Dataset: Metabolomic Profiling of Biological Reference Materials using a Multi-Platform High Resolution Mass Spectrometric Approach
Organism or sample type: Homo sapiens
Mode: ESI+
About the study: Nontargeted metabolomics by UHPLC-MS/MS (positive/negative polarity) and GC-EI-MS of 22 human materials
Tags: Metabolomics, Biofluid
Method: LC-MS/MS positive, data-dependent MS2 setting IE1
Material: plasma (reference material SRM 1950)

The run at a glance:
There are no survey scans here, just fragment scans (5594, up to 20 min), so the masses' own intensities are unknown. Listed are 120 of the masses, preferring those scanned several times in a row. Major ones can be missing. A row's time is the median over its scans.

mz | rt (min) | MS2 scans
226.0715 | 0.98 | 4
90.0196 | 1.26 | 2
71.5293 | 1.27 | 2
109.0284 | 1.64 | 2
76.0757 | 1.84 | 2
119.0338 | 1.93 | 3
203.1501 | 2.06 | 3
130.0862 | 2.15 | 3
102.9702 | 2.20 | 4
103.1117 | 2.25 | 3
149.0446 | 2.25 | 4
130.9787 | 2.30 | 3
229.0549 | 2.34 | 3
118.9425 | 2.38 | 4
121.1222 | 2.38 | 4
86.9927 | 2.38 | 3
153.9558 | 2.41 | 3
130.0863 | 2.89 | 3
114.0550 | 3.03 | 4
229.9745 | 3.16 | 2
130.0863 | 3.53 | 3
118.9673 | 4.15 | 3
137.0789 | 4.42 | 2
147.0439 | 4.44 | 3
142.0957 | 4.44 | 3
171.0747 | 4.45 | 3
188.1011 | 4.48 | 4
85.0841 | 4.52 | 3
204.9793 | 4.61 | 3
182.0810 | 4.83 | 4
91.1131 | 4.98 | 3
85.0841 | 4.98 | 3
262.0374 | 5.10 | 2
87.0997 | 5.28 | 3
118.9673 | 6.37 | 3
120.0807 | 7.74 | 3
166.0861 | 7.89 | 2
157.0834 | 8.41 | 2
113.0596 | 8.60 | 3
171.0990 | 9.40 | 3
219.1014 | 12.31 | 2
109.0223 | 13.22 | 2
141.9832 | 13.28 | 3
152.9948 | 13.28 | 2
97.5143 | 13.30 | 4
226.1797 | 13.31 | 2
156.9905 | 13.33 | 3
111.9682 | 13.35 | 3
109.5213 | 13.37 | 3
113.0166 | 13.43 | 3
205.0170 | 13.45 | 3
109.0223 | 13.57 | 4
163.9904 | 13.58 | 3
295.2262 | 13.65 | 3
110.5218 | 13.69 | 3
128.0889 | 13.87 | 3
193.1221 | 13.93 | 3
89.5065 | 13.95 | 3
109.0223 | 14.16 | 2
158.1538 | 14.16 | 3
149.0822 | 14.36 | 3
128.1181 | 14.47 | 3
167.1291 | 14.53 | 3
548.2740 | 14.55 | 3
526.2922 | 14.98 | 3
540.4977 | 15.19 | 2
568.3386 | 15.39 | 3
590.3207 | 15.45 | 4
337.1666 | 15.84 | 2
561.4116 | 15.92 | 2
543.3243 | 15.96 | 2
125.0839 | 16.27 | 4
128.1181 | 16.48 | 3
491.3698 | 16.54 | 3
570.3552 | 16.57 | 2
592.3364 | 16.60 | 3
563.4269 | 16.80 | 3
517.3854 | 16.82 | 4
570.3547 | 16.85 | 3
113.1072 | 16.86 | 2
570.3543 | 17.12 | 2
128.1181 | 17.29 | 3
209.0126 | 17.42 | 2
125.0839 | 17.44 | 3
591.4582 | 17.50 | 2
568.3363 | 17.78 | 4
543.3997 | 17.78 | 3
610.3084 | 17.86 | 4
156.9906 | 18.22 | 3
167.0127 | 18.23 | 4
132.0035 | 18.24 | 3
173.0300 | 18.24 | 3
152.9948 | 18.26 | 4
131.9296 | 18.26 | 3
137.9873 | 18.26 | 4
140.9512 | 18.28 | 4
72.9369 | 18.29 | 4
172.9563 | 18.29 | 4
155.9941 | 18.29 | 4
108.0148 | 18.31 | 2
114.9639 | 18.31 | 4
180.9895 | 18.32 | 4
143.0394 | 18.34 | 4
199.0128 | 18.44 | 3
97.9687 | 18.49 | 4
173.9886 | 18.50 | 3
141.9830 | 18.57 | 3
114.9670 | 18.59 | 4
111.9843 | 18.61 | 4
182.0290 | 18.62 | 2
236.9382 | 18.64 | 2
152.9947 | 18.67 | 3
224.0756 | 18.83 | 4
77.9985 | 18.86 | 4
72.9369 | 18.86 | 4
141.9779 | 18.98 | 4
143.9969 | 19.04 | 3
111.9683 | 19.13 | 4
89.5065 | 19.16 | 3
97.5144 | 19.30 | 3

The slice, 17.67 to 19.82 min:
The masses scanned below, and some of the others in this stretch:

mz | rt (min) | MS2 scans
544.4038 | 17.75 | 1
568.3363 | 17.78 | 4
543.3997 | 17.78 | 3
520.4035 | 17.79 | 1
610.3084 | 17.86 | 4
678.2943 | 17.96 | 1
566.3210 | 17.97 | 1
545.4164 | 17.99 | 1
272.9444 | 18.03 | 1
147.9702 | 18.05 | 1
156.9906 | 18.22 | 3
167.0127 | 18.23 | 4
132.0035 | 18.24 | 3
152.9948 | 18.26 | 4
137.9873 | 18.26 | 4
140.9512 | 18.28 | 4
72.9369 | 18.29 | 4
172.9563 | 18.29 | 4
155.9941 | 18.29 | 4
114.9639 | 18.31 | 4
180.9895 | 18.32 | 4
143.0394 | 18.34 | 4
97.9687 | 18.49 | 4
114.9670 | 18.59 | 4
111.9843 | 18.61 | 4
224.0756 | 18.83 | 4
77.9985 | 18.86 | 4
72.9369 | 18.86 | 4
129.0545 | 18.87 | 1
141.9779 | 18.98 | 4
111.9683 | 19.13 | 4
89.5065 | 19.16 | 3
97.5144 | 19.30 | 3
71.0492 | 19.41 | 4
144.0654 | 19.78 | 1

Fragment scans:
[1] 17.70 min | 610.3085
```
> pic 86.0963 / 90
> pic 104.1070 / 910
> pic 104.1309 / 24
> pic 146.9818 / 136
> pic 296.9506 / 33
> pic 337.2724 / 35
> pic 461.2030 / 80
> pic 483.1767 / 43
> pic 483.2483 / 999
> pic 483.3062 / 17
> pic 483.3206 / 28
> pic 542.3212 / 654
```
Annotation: Low-mass fragments fit 104.1070 C5H14NO+, 86.0963 C5H12N+. No formula scored well. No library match.

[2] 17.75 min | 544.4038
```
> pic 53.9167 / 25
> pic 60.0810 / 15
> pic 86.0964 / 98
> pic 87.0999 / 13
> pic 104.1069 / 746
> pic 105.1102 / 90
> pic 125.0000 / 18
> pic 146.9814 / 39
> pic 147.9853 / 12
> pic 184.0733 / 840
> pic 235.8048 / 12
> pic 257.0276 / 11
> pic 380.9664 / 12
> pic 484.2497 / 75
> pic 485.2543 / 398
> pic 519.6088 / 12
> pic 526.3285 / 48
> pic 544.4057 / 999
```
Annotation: Low-mass fragments fit 104.1069 C5H14NO+, 86.0964 C5H12N+. No formula scored well. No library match.

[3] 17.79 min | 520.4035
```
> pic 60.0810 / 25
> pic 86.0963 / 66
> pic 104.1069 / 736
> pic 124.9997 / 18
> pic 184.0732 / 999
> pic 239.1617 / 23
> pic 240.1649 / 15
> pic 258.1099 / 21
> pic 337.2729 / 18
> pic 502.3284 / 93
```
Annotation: Low-mass fragments fit 104.1069 C5H14NO+, 86.0963 C5H12N+. No formula scored well. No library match.

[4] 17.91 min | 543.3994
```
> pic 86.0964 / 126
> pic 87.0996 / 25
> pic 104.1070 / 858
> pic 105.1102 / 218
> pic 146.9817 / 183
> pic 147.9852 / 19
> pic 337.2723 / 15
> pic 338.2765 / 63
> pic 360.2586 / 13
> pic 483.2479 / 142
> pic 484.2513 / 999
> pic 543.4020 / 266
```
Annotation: Low-mass fragments fit 104.1070 C5H14NO+, 86.0964 C5H12N+. No formula scored well. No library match.

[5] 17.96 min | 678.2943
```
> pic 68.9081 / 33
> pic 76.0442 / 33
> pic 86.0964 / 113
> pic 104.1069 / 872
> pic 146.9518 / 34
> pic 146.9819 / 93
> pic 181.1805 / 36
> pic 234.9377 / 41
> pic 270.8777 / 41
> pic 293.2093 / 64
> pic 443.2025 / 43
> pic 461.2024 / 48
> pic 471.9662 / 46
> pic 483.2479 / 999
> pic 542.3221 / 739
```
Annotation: Low-mass fragments fit 104.1069 C5H14NO+, 86.0964 C5H12N+. No formula scored well. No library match.

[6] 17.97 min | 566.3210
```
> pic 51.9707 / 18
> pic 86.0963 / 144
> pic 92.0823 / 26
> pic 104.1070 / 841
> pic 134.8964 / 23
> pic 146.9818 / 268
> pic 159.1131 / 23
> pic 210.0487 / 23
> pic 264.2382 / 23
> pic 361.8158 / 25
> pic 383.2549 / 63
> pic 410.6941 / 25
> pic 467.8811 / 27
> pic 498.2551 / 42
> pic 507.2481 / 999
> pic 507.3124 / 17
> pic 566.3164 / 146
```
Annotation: Probably LPC 20:4, C28H50NO7P, as [M+Na]+. Confidence 0.88.
Fragment ions:
  86.0963 = C5H12N+
  104.1070 = C5H14NO+
  146.9818 = C2H5NaO4P+
  507.2481 = C25H41NaO7P+
  566.3164 = C28H50NNaO7P+ precursor

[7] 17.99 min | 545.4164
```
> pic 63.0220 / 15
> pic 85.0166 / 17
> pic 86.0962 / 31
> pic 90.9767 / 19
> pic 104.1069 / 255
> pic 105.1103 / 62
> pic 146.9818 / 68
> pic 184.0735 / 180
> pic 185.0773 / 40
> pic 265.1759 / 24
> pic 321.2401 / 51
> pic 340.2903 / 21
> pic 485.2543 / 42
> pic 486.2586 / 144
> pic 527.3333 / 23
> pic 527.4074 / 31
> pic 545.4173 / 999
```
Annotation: Losses from the precursor: H2O to 527.4074. Low-mass fragments fit 104.1069 C5H14NO+, 86.0962 C5H12N+. No formula scored well. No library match.

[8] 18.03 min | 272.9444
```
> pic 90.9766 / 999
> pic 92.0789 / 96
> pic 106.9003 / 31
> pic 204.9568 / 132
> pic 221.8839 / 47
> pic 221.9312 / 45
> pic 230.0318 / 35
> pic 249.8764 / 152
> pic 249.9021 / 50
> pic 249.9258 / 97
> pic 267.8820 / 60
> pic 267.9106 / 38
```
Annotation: Likely inorganic or metal-containing ion. Confidence 0.65.

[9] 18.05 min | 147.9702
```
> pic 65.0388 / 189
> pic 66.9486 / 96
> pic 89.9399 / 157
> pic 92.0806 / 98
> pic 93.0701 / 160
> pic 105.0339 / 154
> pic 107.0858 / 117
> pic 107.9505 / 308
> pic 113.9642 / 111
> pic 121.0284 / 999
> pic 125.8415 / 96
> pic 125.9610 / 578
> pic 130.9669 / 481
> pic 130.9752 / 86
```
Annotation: Likely inorganic or metal-containing ion. This scan alone may not settle the call. Confidence 0.78.

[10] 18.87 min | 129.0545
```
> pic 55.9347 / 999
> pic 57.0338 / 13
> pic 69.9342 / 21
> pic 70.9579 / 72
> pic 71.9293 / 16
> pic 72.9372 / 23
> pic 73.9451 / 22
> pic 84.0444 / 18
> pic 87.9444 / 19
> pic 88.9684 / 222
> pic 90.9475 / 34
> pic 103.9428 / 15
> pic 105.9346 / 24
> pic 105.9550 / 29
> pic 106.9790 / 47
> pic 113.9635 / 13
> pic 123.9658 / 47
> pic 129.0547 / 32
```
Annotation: Best ion formula, uncertain: C6H9O3+. Some main peaks are unassigned, so the spectrum may be mixed.

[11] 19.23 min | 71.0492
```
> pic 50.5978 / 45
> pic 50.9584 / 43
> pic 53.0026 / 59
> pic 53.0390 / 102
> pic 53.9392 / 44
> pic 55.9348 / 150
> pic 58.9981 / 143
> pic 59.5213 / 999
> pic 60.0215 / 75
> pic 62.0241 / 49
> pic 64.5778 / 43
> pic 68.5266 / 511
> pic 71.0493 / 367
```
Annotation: The ion is C4H7O+. This ion alone may not settle the call. Some main peaks are unassigned, so the spectrum may be mixed.

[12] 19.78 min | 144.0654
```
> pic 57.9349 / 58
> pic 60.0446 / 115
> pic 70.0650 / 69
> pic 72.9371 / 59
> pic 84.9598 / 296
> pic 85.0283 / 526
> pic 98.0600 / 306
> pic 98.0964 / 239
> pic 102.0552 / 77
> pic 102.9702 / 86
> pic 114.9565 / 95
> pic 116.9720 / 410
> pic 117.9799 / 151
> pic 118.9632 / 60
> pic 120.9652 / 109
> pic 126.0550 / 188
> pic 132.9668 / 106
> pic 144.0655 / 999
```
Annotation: The ion is C6H10NO3+.

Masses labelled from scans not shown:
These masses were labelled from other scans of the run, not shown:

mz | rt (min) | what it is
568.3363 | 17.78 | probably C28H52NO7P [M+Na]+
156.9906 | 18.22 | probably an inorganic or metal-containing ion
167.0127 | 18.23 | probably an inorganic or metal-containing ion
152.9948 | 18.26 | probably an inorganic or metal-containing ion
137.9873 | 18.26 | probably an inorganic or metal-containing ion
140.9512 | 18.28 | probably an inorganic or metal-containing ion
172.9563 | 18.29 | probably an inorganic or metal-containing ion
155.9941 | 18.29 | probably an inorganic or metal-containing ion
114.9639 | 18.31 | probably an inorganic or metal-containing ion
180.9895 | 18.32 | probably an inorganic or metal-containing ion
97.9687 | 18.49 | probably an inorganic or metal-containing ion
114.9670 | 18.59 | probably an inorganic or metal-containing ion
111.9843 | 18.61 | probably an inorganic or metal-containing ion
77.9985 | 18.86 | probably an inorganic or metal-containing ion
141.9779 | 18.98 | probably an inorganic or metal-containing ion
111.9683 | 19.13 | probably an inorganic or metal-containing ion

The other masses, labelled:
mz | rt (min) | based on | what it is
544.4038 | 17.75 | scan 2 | unassigned
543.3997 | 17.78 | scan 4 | unassigned
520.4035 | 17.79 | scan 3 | unassigned
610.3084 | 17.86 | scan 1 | unassigned
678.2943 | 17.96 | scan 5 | unassigned
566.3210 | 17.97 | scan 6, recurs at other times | likely LPC 20:4, C28H50NO7P [M+Na]+ (perhaps background, or a peak's tail)
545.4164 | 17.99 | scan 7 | unassigned
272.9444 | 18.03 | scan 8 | probably an inorganic or metal-containing ion
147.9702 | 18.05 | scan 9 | probably an inorganic or metal-containing ion
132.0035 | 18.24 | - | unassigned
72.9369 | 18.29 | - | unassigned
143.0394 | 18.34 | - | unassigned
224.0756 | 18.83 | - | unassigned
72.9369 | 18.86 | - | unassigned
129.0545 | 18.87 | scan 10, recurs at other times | tentatively C6H9O3+ (the spectrum may be mixed) (perhaps background, or a peak's tail)
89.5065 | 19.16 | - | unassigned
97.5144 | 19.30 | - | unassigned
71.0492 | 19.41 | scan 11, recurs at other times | probably C4H7O+ (the spectrum may be mixed) (perhaps background, or a peak's tail)
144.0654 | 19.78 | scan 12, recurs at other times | probably C6H10NO3+ (perhaps background, or a peak's tail)